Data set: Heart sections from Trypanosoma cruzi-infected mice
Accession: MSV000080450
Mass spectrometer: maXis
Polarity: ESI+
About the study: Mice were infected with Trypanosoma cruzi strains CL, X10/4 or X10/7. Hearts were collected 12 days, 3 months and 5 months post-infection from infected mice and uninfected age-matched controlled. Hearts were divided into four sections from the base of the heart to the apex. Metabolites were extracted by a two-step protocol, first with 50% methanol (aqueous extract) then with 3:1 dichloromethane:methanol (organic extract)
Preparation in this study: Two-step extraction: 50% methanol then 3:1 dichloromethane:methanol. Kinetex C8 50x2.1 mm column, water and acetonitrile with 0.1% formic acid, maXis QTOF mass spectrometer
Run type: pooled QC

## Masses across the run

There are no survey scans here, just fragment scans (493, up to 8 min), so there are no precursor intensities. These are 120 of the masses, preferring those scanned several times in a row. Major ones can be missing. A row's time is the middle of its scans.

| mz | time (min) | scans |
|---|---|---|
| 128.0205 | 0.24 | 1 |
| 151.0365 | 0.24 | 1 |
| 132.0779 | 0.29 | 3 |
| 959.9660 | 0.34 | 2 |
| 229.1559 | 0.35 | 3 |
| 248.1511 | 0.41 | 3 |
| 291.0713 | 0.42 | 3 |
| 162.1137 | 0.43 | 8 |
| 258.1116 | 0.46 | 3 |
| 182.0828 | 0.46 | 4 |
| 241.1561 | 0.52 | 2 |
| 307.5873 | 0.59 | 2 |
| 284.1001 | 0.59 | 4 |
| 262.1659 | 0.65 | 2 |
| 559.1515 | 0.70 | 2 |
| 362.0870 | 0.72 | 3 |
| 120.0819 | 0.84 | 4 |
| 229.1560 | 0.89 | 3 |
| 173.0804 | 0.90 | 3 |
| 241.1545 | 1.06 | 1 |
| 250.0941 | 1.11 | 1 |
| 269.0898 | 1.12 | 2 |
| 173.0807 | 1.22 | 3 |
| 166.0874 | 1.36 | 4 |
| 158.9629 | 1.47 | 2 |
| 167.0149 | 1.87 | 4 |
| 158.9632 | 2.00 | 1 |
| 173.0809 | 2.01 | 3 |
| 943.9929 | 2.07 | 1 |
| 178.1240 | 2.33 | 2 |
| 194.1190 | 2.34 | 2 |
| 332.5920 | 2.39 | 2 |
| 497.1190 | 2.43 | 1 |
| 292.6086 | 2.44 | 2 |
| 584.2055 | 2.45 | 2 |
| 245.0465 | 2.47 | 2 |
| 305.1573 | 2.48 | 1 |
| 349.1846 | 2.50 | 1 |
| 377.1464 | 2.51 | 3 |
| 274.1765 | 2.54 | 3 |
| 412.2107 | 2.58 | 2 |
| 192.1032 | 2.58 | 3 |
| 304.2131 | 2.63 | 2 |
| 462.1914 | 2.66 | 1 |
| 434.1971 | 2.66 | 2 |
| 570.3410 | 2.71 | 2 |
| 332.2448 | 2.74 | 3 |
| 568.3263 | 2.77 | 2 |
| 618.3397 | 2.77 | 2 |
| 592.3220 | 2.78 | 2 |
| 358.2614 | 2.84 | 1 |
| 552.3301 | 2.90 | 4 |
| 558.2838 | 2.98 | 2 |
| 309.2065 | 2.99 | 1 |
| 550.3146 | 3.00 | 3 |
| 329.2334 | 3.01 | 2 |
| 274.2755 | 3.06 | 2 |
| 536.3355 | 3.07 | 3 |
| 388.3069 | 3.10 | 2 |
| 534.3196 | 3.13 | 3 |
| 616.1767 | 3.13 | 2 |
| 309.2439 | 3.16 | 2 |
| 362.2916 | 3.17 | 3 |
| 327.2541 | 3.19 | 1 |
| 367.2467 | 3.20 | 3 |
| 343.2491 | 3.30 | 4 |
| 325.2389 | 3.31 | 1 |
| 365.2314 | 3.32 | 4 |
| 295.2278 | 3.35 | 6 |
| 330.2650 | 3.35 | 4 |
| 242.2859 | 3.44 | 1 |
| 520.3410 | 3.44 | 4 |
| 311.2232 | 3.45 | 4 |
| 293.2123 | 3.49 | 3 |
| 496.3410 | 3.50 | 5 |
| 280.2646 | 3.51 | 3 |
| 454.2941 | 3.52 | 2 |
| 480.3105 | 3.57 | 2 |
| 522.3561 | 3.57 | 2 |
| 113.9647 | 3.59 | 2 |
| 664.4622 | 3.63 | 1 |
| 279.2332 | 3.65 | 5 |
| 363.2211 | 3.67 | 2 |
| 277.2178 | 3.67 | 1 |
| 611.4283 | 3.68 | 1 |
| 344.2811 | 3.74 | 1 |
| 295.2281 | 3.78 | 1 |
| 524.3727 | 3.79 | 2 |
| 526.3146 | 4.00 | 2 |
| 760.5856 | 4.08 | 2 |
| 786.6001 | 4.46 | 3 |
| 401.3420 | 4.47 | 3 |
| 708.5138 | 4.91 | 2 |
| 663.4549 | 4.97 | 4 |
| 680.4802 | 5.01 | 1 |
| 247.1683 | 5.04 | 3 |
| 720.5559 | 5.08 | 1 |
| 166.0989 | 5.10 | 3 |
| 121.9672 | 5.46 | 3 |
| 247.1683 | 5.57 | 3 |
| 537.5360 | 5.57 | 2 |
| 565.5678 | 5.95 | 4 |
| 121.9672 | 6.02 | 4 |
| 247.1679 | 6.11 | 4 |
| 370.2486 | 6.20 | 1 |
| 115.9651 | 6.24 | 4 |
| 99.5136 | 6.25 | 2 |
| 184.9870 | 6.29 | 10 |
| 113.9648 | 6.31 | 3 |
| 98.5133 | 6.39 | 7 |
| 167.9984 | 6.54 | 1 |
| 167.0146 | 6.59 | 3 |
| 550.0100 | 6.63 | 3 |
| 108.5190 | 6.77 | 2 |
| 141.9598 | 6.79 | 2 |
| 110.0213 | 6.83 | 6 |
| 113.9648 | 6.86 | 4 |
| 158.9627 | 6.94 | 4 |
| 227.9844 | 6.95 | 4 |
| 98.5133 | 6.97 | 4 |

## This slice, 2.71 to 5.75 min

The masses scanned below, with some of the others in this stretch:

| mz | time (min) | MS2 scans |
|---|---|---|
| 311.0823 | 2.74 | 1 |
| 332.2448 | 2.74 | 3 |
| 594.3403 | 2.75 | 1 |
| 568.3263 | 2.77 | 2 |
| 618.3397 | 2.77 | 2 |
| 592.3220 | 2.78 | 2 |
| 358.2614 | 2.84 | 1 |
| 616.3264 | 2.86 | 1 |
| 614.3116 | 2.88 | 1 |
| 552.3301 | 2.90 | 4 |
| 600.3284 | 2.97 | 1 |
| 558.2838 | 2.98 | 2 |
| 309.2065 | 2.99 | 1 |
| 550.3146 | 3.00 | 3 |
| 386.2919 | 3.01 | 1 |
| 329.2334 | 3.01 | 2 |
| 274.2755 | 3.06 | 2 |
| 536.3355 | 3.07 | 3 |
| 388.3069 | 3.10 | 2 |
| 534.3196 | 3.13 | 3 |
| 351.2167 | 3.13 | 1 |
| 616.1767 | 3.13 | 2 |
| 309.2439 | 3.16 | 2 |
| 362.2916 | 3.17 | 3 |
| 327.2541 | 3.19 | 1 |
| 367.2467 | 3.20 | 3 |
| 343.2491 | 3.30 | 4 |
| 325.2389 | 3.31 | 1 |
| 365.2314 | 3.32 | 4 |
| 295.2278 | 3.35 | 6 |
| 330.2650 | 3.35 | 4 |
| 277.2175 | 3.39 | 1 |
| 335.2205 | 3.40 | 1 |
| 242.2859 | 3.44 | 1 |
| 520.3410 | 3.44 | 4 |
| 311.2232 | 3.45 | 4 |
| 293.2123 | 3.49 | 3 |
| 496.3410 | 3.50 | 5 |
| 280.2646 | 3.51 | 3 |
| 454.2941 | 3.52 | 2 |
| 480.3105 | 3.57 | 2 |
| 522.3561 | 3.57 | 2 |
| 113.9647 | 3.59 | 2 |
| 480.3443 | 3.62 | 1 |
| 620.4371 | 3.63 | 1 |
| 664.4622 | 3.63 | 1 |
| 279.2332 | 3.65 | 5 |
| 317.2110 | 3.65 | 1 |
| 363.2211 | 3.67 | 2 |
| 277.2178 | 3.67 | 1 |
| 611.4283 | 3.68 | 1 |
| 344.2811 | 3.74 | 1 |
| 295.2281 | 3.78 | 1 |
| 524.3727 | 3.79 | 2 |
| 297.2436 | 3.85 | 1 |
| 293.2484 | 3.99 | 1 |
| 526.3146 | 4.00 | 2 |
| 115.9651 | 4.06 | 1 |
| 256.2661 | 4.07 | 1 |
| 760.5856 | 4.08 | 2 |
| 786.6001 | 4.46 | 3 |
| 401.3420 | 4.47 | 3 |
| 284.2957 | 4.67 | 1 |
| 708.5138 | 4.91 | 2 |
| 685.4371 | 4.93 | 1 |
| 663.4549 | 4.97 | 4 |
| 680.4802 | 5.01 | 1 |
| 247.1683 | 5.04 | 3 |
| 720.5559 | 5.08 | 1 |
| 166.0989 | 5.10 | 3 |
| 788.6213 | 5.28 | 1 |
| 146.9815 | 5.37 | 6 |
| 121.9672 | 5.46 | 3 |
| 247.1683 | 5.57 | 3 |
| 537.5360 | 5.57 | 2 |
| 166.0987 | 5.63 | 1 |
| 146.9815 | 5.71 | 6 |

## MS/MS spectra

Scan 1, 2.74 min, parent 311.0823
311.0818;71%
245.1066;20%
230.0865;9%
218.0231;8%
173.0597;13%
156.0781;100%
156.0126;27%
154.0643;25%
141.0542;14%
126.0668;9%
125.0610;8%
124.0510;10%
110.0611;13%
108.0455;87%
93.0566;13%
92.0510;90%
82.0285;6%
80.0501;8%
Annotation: Ion formula C12H15N4O4S+; adduct and structure open. Possibly formed in the source.
Annotated peaks: 311.0818: precursor; 245.1066: C12H13N4O2+ (loss of H2O2S); 156.0781: C6H10N3O2+; 156.0126: C6H6NO2S+; 126.0668: C5H8N3O+; 125.0610: C7H9O2+; 124.0510: C5H6N3O+; 110.0611: C6H8NO+; 108.0455: C6H6NO+; 92.0510: C6H6N+; 82.0285: C4H4NO+; 80.0501: C5H6N+

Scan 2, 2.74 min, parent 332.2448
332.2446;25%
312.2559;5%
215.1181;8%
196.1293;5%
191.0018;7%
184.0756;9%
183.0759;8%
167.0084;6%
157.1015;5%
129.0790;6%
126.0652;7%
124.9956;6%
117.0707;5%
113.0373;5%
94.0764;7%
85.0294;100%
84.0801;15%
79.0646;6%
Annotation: Ion formula probably C17H34NO5+. This scan alone may not settle the call.
Annotated peaks: 332.2446: precursor; 157.1015: C12H13+; 117.0707: C9H9+; 85.0294: C4H5O2+; 84.0801: C5H10N+

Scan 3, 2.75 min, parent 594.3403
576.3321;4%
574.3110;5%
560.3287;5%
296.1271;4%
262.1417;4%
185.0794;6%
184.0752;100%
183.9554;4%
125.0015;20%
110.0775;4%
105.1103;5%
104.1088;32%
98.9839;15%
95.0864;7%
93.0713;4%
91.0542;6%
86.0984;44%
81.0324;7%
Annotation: Ion formula probably C28H53NO10P+.
Annotated peaks: 576.3321: C28H51NO9P+ (loss of H2O); 125.0015: C2H6O4P+; 104.1088: C5H14NO+; 98.9839: H4O4P+; 95.0864: C7H11+; 91.0542: C7H7+; 86.0984: C5H12N+; 81.0324: C5H5O+

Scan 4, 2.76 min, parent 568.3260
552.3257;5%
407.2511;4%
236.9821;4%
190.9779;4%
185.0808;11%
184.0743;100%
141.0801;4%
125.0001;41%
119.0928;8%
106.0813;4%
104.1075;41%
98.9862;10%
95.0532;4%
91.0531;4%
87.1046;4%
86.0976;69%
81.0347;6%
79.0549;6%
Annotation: Tentatively the lipid PC 18:1;O2 (C26H50NO10P, [M+H]+).
Annotated peaks: 185.0808: C9H13O4+; 184.0743: C5H15NO4P+; 125.0001: C2H6O4P+; 104.1075: C5H14NO+; 98.9862: H4O4P+; 86.0976: C5H12N+; 81.0347: C5H5O+; 79.0549: C6H7+

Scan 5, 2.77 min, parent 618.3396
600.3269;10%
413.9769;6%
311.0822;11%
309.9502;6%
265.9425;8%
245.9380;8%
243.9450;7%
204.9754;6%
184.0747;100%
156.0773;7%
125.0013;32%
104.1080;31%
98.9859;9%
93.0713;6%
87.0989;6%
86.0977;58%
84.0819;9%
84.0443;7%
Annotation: Tentatively the lipid PC 22:4;O2 (C30H52NO10P, [M+H]+).
Annotated peaks: 204.9754: C2H6O9P+; 184.0747: C5H15NO4P+; 125.0013: C2H6O4P+; 104.1080: C5H14NO+; 98.9859: H4O4P+; 93.0713: C7H9+; 86.0977: C5H12N+; 84.0819: C5H10N+; 84.0443: C4H6NO+

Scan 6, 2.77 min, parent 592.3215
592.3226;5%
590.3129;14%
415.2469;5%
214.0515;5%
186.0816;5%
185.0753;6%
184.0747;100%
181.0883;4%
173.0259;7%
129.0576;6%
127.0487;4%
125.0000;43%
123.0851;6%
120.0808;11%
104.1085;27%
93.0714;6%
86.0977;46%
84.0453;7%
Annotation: Ion formula probably C28H51NO10P+. This scan alone may not settle the call.
Possible structures for C28H50NO10P [M+H]+ (probability): 2-(prostaglandin H2)-glycero-3-phosphocholine, CCCCCC(O)C=CC1C2CC(OO2)C1CC=CCCCC(=O)OC(CO)COP(=O)([O-])OCC[N+](C)(C)C: 24%; 2-(prostaglandin E2)-glycero-3-phosphocholine, CCCCCC(O)C=CC1C(O)CC(=O)C1CC=CCCCC(=O)OC(CO)COP(=O)([O-])OCC[N+](C)(C)C: 21%; none of these: 55%
Annotated peaks: 592.3226: precursor; 184.0747: C5H15NO4P+; 125.0000: C2H6O4P+; 120.0808: C8H10N+; 104.1085: C5H14NO+; 93.0714: C7H9+; 86.0977: C5H12N+; 84.0453: C4H6NO+

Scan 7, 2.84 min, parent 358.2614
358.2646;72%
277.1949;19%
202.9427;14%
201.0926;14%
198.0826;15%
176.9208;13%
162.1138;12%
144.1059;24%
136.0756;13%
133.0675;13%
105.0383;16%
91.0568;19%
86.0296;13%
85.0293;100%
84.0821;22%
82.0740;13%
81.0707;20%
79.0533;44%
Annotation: Tentatively the lipid CAR 12:1;O (C19H35NO5, [M+H]+). This scan alone may not settle the call.
Annotated peaks: 358.2646: precursor; 162.1138: C7H16NO3+; 136.0756: C8H10NO+; 133.0675: C9H9O+; 91.0568: C7H7+; 85.0293: C4H5O2+; 84.0821: C5H10N+; 81.0707: C6H9+; 79.0533: C6H7+

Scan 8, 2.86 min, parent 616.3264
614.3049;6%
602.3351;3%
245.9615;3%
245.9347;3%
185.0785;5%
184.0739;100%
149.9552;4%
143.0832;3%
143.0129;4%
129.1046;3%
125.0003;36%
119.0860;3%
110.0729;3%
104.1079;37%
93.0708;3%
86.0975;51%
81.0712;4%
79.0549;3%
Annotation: Tentatively the lipid LPC 22:6;O3 (C30H50NO10P, [M+H]+).
Annotated peaks: 184.0739: C5H15NO4P+; 125.0003: C2H6O4P+; 104.1079: C5H14NO+; 86.0975: C5H12N+

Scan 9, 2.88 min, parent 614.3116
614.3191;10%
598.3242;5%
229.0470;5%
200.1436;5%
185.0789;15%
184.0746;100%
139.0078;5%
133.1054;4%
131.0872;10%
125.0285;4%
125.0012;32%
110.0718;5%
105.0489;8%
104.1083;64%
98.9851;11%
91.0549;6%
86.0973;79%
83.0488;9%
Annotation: Ion formula probably C30H49NO10P+. This scan alone may not settle the call.
Annotated peaks: 614.3191: precursor; 229.0470: C6H14O7P+; 200.1436: C14H18N+; 184.0746: C5H15NO4P+; 131.0872: C10H11+; 125.0012: C2H6O4P+; 104.1083: C5H14NO+; 98.9851: H4O4P+; 91.0549: C7H7+; 86.0973: C5H12N+; 83.0488: C5H7O+

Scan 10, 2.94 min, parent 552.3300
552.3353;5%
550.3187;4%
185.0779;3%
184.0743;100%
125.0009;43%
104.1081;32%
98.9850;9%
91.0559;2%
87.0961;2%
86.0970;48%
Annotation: Tentatively the lipid PC 18:1;O (C26H50NO9P, [M+H]+).
Annotated peaks: 552.3353: precursor; 184.0743: C5H15NO4P+; 125.0009: C2H6O4P+; 104.1081: C5H14NO+; 98.9850: H4O4P+; 86.0970: C5H12N+

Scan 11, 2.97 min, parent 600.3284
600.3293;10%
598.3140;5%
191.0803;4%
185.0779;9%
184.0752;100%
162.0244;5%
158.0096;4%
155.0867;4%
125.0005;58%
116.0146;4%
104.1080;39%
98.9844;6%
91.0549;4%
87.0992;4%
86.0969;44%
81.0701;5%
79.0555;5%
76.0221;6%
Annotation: Ion formula C30H51NO9P+; adduct and structure open.
Annotated peaks: 600.3293: precursor; 158.0096: C5H4NO5+; 125.0005: C2H6O4P+; 104.1080: C5H14NO+; 98.9844: H4O4P+; 86.0969: C5H12N+; 81.0701: C6H9+; 79.0555: C6H7+

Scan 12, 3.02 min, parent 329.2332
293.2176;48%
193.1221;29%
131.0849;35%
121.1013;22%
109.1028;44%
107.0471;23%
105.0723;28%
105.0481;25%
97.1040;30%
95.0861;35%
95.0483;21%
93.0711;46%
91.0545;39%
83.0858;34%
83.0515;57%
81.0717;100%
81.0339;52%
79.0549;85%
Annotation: Ion formula C18H33O5+; adduct and structure open.
Annotated peaks: 131.0849: C10H11+; 121.1013: C9H13+; 109.1028: C8H13+; 105.0723: C8H9+; 95.0861: C7H11+; 95.0483: C6H7O+; 93.0711: C7H9+; 91.0545: C7H7+; 83.0858: C6H11+; 83.0515: C5H7O+; 81.0717: C6H9+; 81.0339: C5H5O+; 79.0549: C6H7+

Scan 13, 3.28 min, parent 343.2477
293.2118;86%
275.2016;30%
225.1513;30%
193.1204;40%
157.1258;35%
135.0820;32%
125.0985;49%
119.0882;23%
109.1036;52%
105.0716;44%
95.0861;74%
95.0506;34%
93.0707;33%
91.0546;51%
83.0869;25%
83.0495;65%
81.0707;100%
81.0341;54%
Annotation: Ion formula C19H35O5+; adduct and structure open. Another ion of the same compound would help confirm this.
Annotated peaks: 293.2118: C18H29O3+; 275.2016: C18H27O2+; 225.1513: C13H21O3+; 135.0820: C9H11O+; 125.0985: C8H13O+; 119.0882: C9H11+; 109.1036: C8H13+; 105.0716: C8H9+; 95.0861: C7H11+; 95.0506: C6H7O+; 93.0707: C7H9+; 91.0546: C7H7+; 83.0869: C6H11+; 83.0495: C5H7O+; 81.0707: C6H9+; 81.0341: C5H5O+

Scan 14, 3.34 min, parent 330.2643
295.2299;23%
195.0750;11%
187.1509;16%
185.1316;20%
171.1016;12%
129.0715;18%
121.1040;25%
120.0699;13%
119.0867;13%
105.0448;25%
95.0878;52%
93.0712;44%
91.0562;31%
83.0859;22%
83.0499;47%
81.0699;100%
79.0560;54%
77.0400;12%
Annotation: Ion formula C18H36NO4+; adduct and structure open.
Annotated peaks: 295.2299: C18H31O3+ (loss of H2O + NH3); 171.1016: C9H15O3+; 129.0715: C10H9+; 121.1040: C9H13+; 119.0867: C9H11+; 95.0878: C7H11+; 93.0712: C7H9+; 91.0562: C7H7+; 83.0859: C6H11+; 83.0499: C5H7O+; 81.0699: C6H9+; 79.0560: C6H7+; 77.0400: C6H5+

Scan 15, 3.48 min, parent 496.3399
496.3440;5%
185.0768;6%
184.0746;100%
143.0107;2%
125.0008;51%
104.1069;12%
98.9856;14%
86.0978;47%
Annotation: Ion formula C24H51NO7P+; adduct and structure open.
Annotated peaks: 496.3440: precursor; 184.0746: C5H15NO4P+; 125.0008: C2H6O4P+; 104.1069: C5H14NO+; 98.9856: H4O4P+; 86.0978: C5H12N+

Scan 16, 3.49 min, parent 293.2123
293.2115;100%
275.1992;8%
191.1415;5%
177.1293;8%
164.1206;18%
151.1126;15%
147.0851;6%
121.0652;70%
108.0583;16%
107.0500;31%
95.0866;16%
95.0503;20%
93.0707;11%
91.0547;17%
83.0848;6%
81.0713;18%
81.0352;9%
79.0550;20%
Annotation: Ion formula C18H29O3+; adduct and structure open.
Possible structures for C18H28O3 [M+H]+ (probability): FA 18:4+1O, CCC=CCC1C(=O)C=CC1CCCCCCCC(=O)O: 15%; none of these: 85%
Annotated peaks: 293.2115: precursor; 177.1293: C12H17O+; 151.1126: C10H15O+; 121.0652: C8H9O+; 107.0500: C7H7O+; 95.0866: C7H11+; 95.0503: C6H7O+; 93.0707: C7H9+; 91.0547: C7H7+; 83.0848: C6H11+; 81.0713: C6H9+; 81.0352: C5H5O+; 79.0550: C6H7+

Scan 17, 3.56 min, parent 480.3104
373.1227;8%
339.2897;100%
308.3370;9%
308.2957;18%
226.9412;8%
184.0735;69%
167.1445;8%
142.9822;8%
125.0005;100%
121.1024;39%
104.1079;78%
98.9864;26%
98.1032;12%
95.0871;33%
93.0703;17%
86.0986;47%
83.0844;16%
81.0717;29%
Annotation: Ion formula C23H47NO7P+; adduct and structure open.
Annotated peaks: 339.2897: C21H39O3+; 308.3370: C21H42N+; 308.2957: C20H38NO+; 184.0735: C5H15NO4P+; 167.1445: C11H19O+; 125.0005: C2H6O4P+; 121.1024: C9H13+; 104.1079: C5H14NO+; 98.9864: H4O4P+; 95.0871: C7H11+; 93.0703: C7H9+; 86.0986: C5H12N+; 83.0844: C6H11+; 81.0717: C6H9+

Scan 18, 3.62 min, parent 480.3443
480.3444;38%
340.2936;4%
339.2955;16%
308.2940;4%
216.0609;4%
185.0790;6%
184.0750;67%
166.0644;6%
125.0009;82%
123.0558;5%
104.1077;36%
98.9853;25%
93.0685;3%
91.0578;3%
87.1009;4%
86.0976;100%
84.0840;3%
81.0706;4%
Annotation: C24H51NO6P+; most likely C24H50NO6P as [M+H]+. No structure assigned. Class: Glycerophospholipids.
Annotated peaks: 480.3444: precursor; 339.2955: C21H39O3+; 166.0644: C5H13NO3P+; 125.0009: C2H6O4P+; 104.1077: C5H14NO+; 98.9853: H4O4P+; 86.0976: C5H12N+

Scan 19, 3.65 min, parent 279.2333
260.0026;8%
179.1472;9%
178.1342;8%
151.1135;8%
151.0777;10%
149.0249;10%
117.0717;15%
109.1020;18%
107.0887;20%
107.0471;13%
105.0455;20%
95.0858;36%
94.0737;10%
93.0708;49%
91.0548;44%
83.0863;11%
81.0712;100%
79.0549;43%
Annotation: Ion formula C18H31O2+; adduct and structure open.
Annotated peaks: 151.1135: C10H15O+; 151.0777: C9H11O2+; 117.0717: C9H9+; 109.1020: C8H13+; 95.0858: C7H11+; 93.0708: C7H9+; 91.0548: C7H7+; 83.0863: C6H11+; 81.0712: C6H9+; 79.0549: C6H7+

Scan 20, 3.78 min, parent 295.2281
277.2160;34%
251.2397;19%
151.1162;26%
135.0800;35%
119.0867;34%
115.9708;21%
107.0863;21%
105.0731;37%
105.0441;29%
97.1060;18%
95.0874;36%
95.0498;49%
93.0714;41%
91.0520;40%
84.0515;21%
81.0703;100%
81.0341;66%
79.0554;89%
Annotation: Ion formula C18H31O3+; adduct and structure open.
Annotated peaks: 277.2160: C18H29O2+ (loss of H2O); 251.2397: C17H31O+ (loss of CO2); 135.0800: C9H11O+; 119.0867: C9H11+; 107.0863: C8H11+; 95.0874: C7H11+; 95.0498: C6H7O+; 93.0714: C7H9+; 81.0703: C6H9+; 81.0341: C5H5O+; 79.0554: C6H7+

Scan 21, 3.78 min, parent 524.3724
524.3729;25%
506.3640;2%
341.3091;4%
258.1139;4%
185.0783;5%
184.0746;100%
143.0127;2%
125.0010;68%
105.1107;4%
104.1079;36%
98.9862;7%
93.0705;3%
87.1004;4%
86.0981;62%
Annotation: Ion formula C26H55NO7P+; adduct and structure open.
Annotated peaks: 524.3729: precursor; 341.3091: C21H41O3+; 184.0746: C5H15NO4P+; 125.0010: C2H6O4P+; 104.1079: C5H14NO+; 98.9862: H4O4P+; 86.0981: C5H12N+

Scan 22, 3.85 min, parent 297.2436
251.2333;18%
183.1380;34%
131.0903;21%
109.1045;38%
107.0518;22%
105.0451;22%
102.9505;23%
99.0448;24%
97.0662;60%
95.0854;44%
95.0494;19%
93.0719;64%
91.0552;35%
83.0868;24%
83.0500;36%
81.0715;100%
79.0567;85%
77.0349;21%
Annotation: Ion formula C18H33O3+; adduct and structure open.
Annotated peaks: 183.1380: C11H19O2+; 107.0518: C7H7O+; 99.0448: C5H7O2+; 97.0662: C6H9O+; 95.0854: C7H11+; 95.0494: C6H7O+; 93.0719: C7H9+; 91.0552: C7H7+; 83.0868: C6H11+; 83.0500: C5H7O+; 81.0715: C6H9+; 79.0567: C6H7+

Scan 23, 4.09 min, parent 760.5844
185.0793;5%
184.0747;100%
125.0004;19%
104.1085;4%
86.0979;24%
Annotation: Ion formula C42H83NO8P+; adduct and structure open. Class: Glycerophospholipids.
Annotated peaks: 184.0747: C5H15NO4P+; 125.0004: C2H6O4P+; 86.0979: C5H12N+

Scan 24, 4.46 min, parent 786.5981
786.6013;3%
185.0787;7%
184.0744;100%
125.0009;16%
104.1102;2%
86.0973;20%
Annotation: Ion formula C44H85NO8P+; adduct and structure open.
Annotated peaks: 786.6013: precursor; 184.0744: C5H15NO4P+; 125.0009: C2H6O4P+; 86.0973: C5H12N+

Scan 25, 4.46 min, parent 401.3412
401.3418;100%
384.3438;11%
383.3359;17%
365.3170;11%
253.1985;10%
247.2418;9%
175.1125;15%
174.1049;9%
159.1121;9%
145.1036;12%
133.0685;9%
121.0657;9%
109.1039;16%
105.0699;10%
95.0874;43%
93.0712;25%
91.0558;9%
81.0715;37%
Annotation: Ion formula C27H45O2+; adduct and structure open.
Annotated peaks: 401.3418: precursor; 383.3359: C27H43O+ (loss of H2O); 247.2418: C18H31+; 175.1125: C12H15O+; 145.1036: C11H13+; 121.0657: C8H9O+; 109.1039: C8H13+; 105.0699: C8H9+; 95.0874: C7H11+; 93.0712: C7H9+; 91.0558: C7H7+; 81.0715: C6H9+

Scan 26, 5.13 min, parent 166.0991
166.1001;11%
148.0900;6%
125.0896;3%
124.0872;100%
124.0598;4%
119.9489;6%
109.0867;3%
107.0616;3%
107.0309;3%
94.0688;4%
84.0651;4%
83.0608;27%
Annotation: C8H12N3O+; most likely C8H11N3O as [M+H]+. No structure assigned. Class: Organonitrogen compounds.
Possible structures for C8H11N3O [M+H]+ (probability): N-(4,6-dimethylpyrimidin-2-yl)acetamide, CC(=O)Nc1nc(C)cc(C)n1: 5%; N-(2,5-dimethylpyrimidin-4-yl)acetamide, CC(=O)Nc1nc(C)ncc1C (in silico): 5%; none of these: 90%
Annotated peaks: 166.1001: precursor; 148.0900: C8H10N3+ (loss of H2O); 124.0872: C6H10N3+ (loss of C2H2O); 83.0608: C4H7N2+ (loss of C4H5NO)

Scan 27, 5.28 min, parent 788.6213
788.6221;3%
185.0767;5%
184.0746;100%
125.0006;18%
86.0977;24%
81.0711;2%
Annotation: Lipid PC 36:1 (C44H86NO8P, [M+H]+); chains and positions are not fixed.
Annotated peaks: 788.6221: precursor; 184.0746: C5H15NO4P+; 125.0006: C2H6O4P+; 86.0977: C5H12N+

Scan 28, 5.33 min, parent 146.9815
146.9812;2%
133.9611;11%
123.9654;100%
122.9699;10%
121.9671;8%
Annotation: Likely inorganic or metal-containing ion.

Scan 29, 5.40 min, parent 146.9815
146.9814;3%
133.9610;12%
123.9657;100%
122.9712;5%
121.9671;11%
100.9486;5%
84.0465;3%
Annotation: Likely inorganic or metal-containing ion.

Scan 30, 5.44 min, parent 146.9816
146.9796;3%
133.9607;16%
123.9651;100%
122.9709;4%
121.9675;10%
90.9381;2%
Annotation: Likely inorganic or metal-containing ion.

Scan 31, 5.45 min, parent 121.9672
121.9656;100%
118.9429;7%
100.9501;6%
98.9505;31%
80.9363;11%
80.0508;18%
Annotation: Likely inorganic or metal-containing ion. This scan alone may not settle the call.

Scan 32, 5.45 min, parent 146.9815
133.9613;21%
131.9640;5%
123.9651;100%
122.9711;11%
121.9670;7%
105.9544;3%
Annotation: Likely inorganic or metal-containing ion.

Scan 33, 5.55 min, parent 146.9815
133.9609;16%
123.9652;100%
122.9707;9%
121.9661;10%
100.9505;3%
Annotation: Likely inorganic or metal-containing ion.

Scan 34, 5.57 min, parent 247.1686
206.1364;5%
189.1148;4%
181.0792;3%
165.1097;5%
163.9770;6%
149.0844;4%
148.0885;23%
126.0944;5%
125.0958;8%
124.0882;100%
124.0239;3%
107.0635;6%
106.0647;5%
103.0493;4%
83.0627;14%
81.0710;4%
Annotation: Ion formula probably C12H19N6+.
Annotated peaks: 189.1148: C10H13N4+ (loss of C2H6N2); 148.0885: C8H10N3+ (loss of C4H9N3); 124.0882: C6H10N3+; 106.0647: C7H8N+; 83.0627: C4H7N2+; 81.0710: C6H9+

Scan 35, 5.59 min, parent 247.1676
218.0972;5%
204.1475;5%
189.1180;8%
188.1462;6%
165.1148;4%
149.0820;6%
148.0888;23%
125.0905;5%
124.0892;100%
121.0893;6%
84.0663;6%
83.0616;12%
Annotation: Ion formula probably C12H19N6+.
Annotated peaks: 149.0820: C7H9N4+ (loss of C5H10N2); 148.0888: C8H10N3+ (loss of C4H9N3); 124.0892: C6H10N3+; 83.0616: C4H7N2+

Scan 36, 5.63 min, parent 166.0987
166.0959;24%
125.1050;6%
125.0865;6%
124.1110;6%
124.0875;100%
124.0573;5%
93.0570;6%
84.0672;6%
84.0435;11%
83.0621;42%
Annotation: C8H12N3O+; most likely C8H11N3O as [M+H]+. No structure assigned. Class: Organonitrogen compounds.
Possible structures for C8H11N3O [M+H]+ (probability): N-(4,6-dimethylpyrimidin-2-yl)acetamide, CC(=O)Nc1nc(C)cc(C)n1: 5%; N-(2,5-dimethylpyrimidin-4-yl)acetamide, CC(=O)Nc1nc(C)ncc1C (in silico): 5%; none of these: 90%
Annotated peaks: 124.0875: C6H10N3+ (loss of C2H2O); 84.0435: C4H6NO+ (loss of C4H6N2); 83.0621: C4H7N2+ (loss of C4H5NO)

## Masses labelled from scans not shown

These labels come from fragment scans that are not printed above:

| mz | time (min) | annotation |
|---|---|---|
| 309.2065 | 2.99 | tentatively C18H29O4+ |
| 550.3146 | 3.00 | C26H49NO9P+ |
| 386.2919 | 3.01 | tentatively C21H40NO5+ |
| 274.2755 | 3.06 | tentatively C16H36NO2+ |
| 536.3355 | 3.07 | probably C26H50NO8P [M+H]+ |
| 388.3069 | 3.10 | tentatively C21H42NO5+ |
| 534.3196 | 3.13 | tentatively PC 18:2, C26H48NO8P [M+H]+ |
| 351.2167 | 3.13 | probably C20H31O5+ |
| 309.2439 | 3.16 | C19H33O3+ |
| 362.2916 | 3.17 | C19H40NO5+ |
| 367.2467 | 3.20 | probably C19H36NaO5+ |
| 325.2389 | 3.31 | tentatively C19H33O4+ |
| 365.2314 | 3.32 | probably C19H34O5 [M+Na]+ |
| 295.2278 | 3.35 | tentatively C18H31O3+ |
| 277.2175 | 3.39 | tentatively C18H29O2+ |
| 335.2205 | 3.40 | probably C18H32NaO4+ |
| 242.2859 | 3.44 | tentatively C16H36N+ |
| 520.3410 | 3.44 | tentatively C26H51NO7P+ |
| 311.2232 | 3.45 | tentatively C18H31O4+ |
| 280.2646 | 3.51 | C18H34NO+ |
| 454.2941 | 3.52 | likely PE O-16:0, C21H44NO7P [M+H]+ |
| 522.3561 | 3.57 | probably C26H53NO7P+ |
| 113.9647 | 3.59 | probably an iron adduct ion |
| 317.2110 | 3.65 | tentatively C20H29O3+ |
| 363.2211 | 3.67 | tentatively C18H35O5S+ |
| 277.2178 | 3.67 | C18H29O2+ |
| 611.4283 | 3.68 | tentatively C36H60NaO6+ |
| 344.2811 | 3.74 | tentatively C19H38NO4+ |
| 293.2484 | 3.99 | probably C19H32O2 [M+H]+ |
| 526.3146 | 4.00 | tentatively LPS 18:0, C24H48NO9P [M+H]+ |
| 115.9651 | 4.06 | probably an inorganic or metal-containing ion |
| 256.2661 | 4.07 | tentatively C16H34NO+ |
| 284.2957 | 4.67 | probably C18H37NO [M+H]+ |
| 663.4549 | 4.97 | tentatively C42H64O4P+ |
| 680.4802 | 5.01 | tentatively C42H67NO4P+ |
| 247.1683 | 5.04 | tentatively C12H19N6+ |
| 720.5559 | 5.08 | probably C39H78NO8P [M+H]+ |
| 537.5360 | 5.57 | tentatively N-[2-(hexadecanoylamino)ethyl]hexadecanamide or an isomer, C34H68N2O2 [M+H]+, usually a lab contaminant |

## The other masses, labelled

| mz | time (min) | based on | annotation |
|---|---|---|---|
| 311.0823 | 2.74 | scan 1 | C12H15N4O4S+ |
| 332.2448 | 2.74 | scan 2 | tentatively C17H34NO5+ |
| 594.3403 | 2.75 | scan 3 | tentatively C28H53NO10P+ |
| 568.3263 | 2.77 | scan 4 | tentatively PC 18:1;O2, C26H50NO10P [M+H]+ |
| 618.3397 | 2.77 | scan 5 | tentatively PC 22:4;O2, C30H52NO10P [M+H]+ |
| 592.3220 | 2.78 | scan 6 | tentatively C28H51NO10P+ |
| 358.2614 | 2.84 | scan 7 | tentatively CAR 12:1;O, C19H35NO5 [M+H]+ |
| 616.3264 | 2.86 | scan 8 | tentatively LPC 22:6;O3, C30H50NO10P [M+H]+ |
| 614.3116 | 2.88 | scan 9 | tentatively C30H49NO10P+ |
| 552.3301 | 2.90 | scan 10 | tentatively PC 18:1;O, C26H50NO9P [M+H]+ |
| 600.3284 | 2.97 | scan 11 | C30H51NO9P+ |
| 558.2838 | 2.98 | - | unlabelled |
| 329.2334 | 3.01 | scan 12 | C18H33O5+ |
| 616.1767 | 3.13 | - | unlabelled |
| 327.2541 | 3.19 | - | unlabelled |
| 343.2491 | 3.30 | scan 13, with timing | probably [M+H]+ of the molecule that gives 365.2314 (C19H34O5) |
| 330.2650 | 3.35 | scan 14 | C18H36NO4+ |
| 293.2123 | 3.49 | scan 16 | C18H29O3+ |
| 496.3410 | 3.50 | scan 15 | C24H51NO7P+ |
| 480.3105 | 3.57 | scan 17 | C23H47NO7P+ |
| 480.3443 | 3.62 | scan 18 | probably C24H50NO6P [M+H]+ |
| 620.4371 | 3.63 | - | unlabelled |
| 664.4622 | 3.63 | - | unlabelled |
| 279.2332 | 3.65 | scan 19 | C18H31O2+ |
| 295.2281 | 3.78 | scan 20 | C18H31O3+ |
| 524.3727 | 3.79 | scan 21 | C26H55NO7P+ |
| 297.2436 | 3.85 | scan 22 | C18H33O3+ |
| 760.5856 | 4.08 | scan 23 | C42H83NO8P+ |
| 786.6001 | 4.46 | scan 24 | C44H85NO8P+ |
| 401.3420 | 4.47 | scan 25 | C27H45O2+ |
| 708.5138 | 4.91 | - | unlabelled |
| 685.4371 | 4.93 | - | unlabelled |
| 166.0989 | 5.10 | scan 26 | probably C8H11N3O [M+H]+ |
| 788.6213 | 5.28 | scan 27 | PC 36:1, C44H86NO8P [M+H]+ |
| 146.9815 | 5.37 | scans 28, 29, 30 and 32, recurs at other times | probably an inorganic or metal-containing ion (perhaps background, or a peak's tail) |
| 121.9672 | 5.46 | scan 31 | probably an inorganic or metal-containing ion |
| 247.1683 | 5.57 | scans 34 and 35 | tentatively C12H19N6+ |
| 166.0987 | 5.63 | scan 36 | probably C8H11N3O [M+H]+ |
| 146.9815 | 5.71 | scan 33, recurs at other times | probably an inorganic or metal-containing ion (perhaps background, or a peak's tail) |

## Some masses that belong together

- At 3.32 min, 2 masses probably come from one molecule, C19H34O5: 365.2314 [M+Na]+ and 343.2491 [M+H]+.